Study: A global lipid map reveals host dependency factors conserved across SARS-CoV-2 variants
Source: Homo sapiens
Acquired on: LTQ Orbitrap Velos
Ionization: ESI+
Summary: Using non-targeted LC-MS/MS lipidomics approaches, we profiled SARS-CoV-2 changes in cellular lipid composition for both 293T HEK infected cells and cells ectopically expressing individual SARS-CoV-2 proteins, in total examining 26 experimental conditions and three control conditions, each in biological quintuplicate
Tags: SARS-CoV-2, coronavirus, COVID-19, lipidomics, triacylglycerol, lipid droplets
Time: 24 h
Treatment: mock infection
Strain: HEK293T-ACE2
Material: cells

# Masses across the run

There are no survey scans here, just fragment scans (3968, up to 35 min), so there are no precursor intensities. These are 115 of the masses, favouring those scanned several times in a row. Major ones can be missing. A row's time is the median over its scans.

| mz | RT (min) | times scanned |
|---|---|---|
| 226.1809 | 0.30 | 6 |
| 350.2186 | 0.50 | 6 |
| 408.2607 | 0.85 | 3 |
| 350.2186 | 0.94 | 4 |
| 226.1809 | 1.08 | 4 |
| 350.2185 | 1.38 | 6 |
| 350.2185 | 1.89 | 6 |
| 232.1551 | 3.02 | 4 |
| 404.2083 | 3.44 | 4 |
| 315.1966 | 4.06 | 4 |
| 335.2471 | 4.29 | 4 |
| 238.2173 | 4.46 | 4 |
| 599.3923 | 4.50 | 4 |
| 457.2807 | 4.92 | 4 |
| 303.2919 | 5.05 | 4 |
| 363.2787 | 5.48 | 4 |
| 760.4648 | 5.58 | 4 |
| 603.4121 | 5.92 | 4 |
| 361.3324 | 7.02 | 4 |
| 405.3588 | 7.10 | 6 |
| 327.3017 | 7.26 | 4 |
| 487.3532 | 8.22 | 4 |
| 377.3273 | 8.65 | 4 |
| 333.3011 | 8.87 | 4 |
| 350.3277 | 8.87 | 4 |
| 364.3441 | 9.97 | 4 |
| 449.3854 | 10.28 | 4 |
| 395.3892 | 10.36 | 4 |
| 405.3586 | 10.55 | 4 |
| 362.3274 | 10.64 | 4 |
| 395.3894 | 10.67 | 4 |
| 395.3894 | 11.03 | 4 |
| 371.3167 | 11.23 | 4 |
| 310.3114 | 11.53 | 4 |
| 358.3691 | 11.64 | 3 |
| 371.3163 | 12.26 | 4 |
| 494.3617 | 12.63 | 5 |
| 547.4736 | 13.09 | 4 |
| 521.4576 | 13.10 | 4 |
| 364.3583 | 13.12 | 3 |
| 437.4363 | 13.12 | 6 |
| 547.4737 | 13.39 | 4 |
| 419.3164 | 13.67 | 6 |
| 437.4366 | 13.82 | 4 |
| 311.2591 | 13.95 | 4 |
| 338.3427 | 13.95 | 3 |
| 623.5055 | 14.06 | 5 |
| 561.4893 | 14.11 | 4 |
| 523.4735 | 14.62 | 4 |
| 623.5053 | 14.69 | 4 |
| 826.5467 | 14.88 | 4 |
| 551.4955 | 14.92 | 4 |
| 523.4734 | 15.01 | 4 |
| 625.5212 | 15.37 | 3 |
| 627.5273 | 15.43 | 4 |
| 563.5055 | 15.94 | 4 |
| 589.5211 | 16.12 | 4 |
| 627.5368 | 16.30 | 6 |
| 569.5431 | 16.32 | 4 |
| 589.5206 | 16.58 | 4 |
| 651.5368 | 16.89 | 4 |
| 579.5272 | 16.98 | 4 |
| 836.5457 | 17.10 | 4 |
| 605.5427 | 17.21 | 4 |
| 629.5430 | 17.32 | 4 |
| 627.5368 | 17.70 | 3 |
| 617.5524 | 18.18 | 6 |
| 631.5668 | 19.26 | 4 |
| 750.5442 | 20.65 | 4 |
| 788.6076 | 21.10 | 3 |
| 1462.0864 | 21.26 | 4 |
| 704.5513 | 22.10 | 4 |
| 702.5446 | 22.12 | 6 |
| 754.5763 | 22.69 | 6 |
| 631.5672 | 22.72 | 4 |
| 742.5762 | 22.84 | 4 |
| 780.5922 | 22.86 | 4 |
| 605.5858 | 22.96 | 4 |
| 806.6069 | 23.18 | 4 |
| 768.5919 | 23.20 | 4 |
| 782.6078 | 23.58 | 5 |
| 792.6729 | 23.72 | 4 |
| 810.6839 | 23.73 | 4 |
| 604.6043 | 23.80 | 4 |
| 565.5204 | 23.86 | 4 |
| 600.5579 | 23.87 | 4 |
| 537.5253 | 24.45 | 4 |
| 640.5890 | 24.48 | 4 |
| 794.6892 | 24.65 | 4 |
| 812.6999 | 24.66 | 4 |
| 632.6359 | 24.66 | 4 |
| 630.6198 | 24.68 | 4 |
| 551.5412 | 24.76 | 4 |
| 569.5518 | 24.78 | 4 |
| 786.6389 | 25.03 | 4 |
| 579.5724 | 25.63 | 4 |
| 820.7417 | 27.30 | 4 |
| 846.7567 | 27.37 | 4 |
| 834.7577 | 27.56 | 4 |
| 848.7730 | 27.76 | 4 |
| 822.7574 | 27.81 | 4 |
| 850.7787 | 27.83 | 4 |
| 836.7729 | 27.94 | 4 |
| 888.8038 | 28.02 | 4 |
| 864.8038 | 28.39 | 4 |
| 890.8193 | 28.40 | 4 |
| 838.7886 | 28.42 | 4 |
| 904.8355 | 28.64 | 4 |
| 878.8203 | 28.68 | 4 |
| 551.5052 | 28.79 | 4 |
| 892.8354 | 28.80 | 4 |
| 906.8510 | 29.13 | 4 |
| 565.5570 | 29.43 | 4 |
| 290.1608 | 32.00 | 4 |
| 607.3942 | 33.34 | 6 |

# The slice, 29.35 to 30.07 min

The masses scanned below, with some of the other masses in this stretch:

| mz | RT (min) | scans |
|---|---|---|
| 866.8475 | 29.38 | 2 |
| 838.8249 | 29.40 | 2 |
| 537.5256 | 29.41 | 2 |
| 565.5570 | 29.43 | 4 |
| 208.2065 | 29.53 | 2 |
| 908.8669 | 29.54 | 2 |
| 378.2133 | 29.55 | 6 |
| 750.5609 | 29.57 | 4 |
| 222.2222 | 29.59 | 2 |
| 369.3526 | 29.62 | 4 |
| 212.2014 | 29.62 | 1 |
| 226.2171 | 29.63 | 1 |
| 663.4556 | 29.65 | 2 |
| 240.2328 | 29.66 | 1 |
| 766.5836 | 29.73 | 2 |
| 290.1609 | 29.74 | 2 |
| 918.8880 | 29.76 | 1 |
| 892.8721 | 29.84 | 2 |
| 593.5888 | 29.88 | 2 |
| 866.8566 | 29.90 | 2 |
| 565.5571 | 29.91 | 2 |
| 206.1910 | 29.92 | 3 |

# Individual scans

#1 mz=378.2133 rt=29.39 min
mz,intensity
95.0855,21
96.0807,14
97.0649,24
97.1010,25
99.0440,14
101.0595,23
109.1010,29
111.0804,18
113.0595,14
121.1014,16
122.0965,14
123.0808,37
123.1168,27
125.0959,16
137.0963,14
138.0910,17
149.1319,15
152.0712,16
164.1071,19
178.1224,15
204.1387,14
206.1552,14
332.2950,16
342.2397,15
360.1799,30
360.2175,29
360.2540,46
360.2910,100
Ion formula probably C17H32NO8+. This spectrum alone may not be enough to confirm it.
Peak formulas, by exact mass: 360.1799 C17H28O8+•; 206.1552 C13H20NO+; 204.1387 C13H18NO+; 178.1224 C11H16NO+; 164.1071 C10H14NO+; 152.0712 C8H10NO2+; 137.0963 C9H13O+; 125.0959 C8H13O+; 123.1168 C9H15+; 123.0808 C8H11O+; 121.1014 C9H13+; 113.0595 C6H9O2+; 111.0804 C7H11O+; 109.1010 C8H13+; 101.0595 C5H9O2+; 99.0440 C5H7O2+; 97.1010 C7H13+; 97.0649 C6H9O+; 95.0855 C7H11+

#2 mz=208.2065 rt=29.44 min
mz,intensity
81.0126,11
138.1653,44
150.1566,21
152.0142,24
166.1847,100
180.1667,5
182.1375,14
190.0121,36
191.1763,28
Ion formula probably C14H26N+. Much of the strong signal is not assigned to this ion.

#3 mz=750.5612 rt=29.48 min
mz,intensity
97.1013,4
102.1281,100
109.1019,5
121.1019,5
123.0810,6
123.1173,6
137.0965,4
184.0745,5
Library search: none. Formula: undetermined. Fragments with one fitting formula: 123.1173 C9H15+, 123.0810 C8H11O+, 102.1281 C6H16N+.

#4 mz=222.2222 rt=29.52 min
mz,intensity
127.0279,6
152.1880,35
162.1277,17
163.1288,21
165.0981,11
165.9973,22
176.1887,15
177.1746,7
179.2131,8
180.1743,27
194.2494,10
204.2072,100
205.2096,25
Ion formula probably C15H28N+. Another ion of the same compound would help confirm this. Much of the strong signal is not assigned to this ion.

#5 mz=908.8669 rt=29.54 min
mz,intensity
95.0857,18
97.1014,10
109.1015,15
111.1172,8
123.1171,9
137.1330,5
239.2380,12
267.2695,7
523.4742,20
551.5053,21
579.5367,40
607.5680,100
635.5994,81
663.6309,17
Lipid: TG 54:0 (C57H110O6, [M+NH4]+).
Peak formulas, by exact mass: 663.6309 C43H83O4+; 635.5994 C41H79O4+; 607.5680 C39H75O4+; 579.5367 C37H71O4+; 551.5053 C35H67O4+; 523.4742 C33H63O4+; 267.2695 C18H35O+; 239.2380 C16H31O+; 137.1330 C10H17+; 123.1171 C9H15+; 111.1172 C8H15+; 109.1015 C8H13+; 97.1014 C7H13+; 95.0857 C7H11+

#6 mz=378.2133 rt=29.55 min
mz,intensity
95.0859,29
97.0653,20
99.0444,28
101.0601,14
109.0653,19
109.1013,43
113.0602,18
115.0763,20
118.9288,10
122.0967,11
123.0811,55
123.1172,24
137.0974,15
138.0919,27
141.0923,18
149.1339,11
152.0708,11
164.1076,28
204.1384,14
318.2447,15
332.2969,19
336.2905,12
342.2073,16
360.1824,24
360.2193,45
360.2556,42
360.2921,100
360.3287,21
Ion formula probably C17H32NO8+. This spectrum alone may not be enough to confirm it.
Peak formulas, by exact mass: 204.1384 C13H18NO+; 164.1076 C10H14NO+; 152.0708 C8H10NO2+; 149.1339 C11H17+; 141.0923 C8H13O2+; 137.0974 C9H13O+; 123.1172 C9H15+; 123.0811 C8H11O+; 115.0763 C6H11O2+; 113.0602 C6H9O2+; 109.1013 C8H13+; 109.0653 C7H9O+; 101.0601 C5H9O2+; 99.0444 C5H7O2+; 97.0653 C6H9O+; 95.0859 C7H11+

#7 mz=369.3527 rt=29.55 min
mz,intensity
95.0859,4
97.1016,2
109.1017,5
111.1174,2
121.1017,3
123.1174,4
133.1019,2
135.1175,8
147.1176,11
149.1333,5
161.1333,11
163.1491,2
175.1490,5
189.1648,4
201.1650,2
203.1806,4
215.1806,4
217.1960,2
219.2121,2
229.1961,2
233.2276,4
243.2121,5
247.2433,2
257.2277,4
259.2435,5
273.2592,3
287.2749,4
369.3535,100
The ion is C27H45+. Class: Steroids and steroid derivatives.
Peak formulas, by exact mass: 369.3535 C27H45+ (precursor); 287.2749 C21H35+ (C6H10 lost); 273.2592 C20H33+ (C7H12 lost); 259.2435 C19H31+ (C8H14 lost); 257.2277 C19H29+ (C8H16 lost); 247.2433 C18H31+ (C9H14 lost); 243.2121 C18H27+ (C9H18 lost); 233.2276 C17H29+ (C10H16 lost); 229.1961 C17H25+ (C10H20 lost); 219.2121 C16H27+ (C11H18 lost); 217.1960 C16H25+ (C11H20 lost); 215.1806 C16H23+ (C11H22 lost); 203.1806 C15H23+ (C12H22 lost); 201.1650 C15H21+ (C12H24 lost); 189.1648 C14H21+ (C13H24 lost); 175.1490 C13H19+ (C14H26 lost); 163.1491 C12H19+; 161.1333 C12H17+; 149.1333 C11H17+; 147.1176 C11H15+; 135.1175 C10H15+; 133.1019 C10H13+; 123.1174 C9H15+; 121.1017 C9H13+; 111.1174 C8H15+; 109.1017 C8H13+; 97.1016 C7H13+; 95.0859 C7H11+

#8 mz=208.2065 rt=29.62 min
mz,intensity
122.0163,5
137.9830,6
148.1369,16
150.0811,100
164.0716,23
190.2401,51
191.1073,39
Ion formula probably C14H26N+. Much of the strong signal is not assigned to this ion.

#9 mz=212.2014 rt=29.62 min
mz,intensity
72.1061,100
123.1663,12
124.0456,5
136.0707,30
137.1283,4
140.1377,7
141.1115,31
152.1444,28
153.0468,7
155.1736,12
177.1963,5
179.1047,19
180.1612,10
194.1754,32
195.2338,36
Ion formula probably C13H26NO+. Much of the strong signal is not assigned to this ion.

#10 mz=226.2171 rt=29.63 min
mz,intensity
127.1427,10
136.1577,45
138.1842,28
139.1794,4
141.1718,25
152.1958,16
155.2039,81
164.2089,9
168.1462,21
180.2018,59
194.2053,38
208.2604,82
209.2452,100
Ion formula probably C14H28NO+. A better scan would help confirm this. Much of the strong signal is not assigned to this ion.

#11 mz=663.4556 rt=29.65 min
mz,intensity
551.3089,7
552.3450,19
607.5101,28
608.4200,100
The ion is C42H64O4P+. A better scan would help confirm this.

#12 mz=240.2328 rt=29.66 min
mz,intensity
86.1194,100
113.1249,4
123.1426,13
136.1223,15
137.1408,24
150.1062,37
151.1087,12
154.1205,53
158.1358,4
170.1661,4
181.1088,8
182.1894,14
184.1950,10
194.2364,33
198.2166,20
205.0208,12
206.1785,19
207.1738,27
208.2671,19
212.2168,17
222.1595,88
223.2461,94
The ion is C15H30NO+. A better scan would help confirm this. Much of the strong signal is not assigned to this ion.

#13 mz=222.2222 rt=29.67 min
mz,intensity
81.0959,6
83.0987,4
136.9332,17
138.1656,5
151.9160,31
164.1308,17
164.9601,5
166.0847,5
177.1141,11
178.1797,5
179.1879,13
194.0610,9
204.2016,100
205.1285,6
Ion formula probably C15H28N+. Much of the strong signal is not assigned to this ion.

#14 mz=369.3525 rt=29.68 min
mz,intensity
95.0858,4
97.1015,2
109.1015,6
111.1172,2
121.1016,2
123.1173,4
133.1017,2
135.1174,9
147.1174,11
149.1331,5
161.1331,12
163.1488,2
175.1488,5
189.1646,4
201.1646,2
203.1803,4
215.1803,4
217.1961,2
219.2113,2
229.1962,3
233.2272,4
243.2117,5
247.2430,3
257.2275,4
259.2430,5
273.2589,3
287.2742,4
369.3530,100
The ion is C27H45+. Class: Steroids and steroid derivatives.
Peak formulas, by exact mass: 369.3530 C27H45+ (precursor); 287.2742 C21H35+ (C6H10 lost); 273.2589 C20H33+ (C7H12 lost); 259.2430 C19H31+ (C8H14 lost); 257.2275 C19H29+ (C8H16 lost); 247.2430 C18H31+ (C9H14 lost); 243.2117 C18H27+ (C9H18 lost); 233.2272 C17H29+ (C10H16 lost); 229.1962 C17H25+ (C10H20 lost); 219.2113 C16H27+ (C11H18 lost); 217.1961 C16H25+ (C11H20 lost); 215.1803 C16H23+ (C11H22 lost); 203.1803 C15H23+ (C12H22 lost); 201.1646 C15H21+ (C12H24 lost); 189.1646 C14H21+ (C13H24 lost); 175.1488 C13H19+ (C14H26 lost); 163.1488 C12H19+; 161.1331 C12H17+; 149.1331 C11H17+; 147.1174 C11H15+; 135.1174 C10H15+; 133.1017 C10H13+; 123.1173 C9H15+; 121.1016 C9H13+; 111.1172 C8H15+; 109.1015 C8H13+; 97.1015 C7H13+; 95.0858 C7H11+

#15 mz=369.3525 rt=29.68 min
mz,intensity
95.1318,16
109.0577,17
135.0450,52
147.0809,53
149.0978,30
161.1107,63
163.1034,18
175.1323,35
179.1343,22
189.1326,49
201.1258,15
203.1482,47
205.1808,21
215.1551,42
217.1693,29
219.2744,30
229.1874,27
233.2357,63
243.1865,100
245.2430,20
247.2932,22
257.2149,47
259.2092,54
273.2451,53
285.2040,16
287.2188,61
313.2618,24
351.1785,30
The ion is C27H45+. A better scan would help confirm this. Much of the strong signal is not assigned to this ion.

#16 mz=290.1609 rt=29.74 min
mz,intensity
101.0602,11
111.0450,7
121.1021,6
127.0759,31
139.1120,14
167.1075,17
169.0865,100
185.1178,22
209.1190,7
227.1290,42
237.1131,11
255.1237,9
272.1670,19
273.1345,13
The ion is C13H24NO6+.
Peak formulas, by exact mass: 273.1345 C13H21O6+ (NH3 lost); 255.1237 C13H19O5+ (H2O + NH3 lost); 237.1131 C13H17O4+ (2 H2O + NH3 lost); 227.1290 C12H19O4+ (CH5NO2 lost); 185.1178 C10H17O3+ (C3H7NO3 lost); 169.0865 C9H13O3+ (C4H11NO3 lost); 167.1075 C10H15O2+ (C3H9NO4 lost); 139.1120 C9H15O+ (C4H9NO5 lost); 127.0759 C7H11O2+ (C6H13NO4 lost); 121.1021 C9H13+ (C4H11NO6 lost); 111.0450 C6H7O2+ (C7H17NO4 lost); 101.0602 C5H9O2+ (C8H15NO4 lost)

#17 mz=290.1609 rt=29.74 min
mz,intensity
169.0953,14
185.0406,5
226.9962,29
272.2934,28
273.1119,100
The ion is C13H24NO6+. A better scan would help confirm this. Much of the strong signal is not assigned to this ion.

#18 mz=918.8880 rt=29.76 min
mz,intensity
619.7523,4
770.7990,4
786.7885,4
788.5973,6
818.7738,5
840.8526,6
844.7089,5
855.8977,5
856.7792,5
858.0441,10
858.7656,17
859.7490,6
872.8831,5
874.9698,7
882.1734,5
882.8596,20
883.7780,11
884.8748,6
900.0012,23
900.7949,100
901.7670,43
Ion formula probably C59H116NO5+. A better scan would help confirm this.

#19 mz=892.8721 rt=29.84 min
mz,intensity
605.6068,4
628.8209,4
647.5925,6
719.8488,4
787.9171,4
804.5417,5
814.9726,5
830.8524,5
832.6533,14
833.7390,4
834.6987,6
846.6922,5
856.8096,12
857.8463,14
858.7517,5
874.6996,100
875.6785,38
Ion formula probably C57H114NO5+. A better scan would help confirm this.

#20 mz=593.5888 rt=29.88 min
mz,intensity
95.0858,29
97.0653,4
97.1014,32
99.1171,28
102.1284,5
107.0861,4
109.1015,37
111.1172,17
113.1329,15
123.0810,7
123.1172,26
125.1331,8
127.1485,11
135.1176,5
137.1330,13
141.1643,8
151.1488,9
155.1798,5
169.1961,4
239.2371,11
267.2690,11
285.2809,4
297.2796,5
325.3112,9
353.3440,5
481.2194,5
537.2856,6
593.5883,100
Ion formula probably C39H77O3+. A better scan would help confirm this.
Peak formulas, by exact mass: 593.5883 C39H77O3+ (precursor); 353.3440 C23H45O2+; 325.3112 C21H41O2+; 297.2796 C19H37O2+; 285.2809 C18H37O2+; 267.2690 C18H35O+; 239.2371 C16H31O+; 169.1961 C12H25+; 155.1798 C11H23+; 151.1488 C11H19+; 141.1643 C10H21+; 137.1330 C10H17+; 135.1176 C10H15+; 127.1485 C9H19+; 125.1331 C9H17+; 123.1172 C9H15+; 123.0810 C8H11O+; 113.1329 C8H17+; 111.1172 C8H15+; 109.1015 C8H13+; 107.0861 C8H11+; 99.1171 C7H15+; 97.1014 C7H13+; 97.0653 C6H9O+; 95.0858 C7H11+

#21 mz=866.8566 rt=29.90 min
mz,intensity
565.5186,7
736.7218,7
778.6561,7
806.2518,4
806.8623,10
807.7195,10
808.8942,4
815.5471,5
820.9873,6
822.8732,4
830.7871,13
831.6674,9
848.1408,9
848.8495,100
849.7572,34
Tentatively the lipid Cer 55:0;O4 (C55H111NO5, [M+H]+).
Peak formulas, by exact mass: 848.8495 C55H110NO4+ (H2O lost); 736.7218 C47H94NO4+ (C8H18O lost)

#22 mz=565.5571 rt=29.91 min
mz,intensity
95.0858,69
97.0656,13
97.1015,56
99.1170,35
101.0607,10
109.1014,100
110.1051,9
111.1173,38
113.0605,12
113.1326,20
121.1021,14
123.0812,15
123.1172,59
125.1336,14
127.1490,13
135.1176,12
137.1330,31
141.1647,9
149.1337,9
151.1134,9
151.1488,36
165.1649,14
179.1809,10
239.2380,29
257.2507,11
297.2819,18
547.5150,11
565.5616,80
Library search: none. Formula candidates: C37H73O3+, score 0.88. The first would be C37H72O3 as [M+H]+. Under C37H73O3+: assigned ions: 239.2380 C16H31O+, 179.1809 C13H23+, 165.1649 C12H21+, 151.1488 C11H19+, 149.1337 C11H17+, 141.1647 C10H21+, 137.1330 C10H17+, 135.1176 C10H15+, 127.1490 C9H19+, 125.1336 C9H17+, 123.1172 C9H15+, 123.0812 C8H11O+, 121.1021 C9H13+, 113.1326 C8H17+, 113.0605 C6H9O2+, 111.1173 C8H15+, 109.1014 C8H13+, 101.0607 C5H9O2+, 99.1170 C7H15+, 97.1015 C7H13+, 97.0656 C6H9O+, 95.0858 C7H11+.

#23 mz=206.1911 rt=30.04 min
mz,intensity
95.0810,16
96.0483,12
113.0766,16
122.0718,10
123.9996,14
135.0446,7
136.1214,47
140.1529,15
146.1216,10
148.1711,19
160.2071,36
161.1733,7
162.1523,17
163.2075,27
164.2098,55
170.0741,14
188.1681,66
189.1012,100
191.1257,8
Ion formula probably C14H24N+. A better scan would help confirm this. Much of the strong signal is not assigned to this ion.

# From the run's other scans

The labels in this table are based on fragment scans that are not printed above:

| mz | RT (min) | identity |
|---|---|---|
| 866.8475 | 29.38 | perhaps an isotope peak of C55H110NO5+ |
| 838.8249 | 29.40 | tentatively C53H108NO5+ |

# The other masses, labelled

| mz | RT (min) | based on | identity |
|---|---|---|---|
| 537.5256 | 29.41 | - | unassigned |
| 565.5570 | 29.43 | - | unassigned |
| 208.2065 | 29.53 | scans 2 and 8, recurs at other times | tentatively C14H26N+ (the spectrum may be mixed) (perhaps background, or a peak's tail) |
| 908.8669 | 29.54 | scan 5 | TG 54:0, C57H110O6 [M+NH4]+ |
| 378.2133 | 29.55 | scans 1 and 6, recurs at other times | tentatively C17H32NO8+ (perhaps background, or a peak's tail) |
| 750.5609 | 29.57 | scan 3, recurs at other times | unassigned (perhaps background, or a peak's tail) |
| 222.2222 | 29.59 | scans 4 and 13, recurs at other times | tentatively C15H28N+ (the spectrum may be mixed) (perhaps background, or a peak's tail) |
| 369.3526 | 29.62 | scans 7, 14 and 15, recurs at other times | C27H45+ (perhaps background, or a peak's tail) |
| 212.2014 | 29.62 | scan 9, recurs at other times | tentatively C13H26NO+ (the spectrum may be mixed) (perhaps background, or a peak's tail) |
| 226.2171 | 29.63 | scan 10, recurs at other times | tentatively C14H28NO+ (the spectrum may be mixed) (perhaps background, or a peak's tail) |
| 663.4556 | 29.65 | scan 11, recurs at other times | probably C42H64O4P+ (perhaps background, or a peak's tail) |
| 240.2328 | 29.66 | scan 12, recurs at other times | probably C15H30NO+ (the spectrum may be mixed) (perhaps background, or a peak's tail) |
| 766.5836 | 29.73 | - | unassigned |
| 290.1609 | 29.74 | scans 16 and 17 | C13H24NO6+ |
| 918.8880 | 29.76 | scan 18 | tentatively C59H116NO5+ |
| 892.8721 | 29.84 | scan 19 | tentatively C57H114NO5+ |
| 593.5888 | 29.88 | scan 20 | tentatively C39H77O3+ |
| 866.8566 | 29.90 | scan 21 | tentatively Cer 55:0;O4, C55H111NO5 [M+H]+ |
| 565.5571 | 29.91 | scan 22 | unassigned |
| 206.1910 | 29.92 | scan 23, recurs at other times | tentatively C14H24N+ (the spectrum may be mixed) (perhaps background, or a peak's tail) |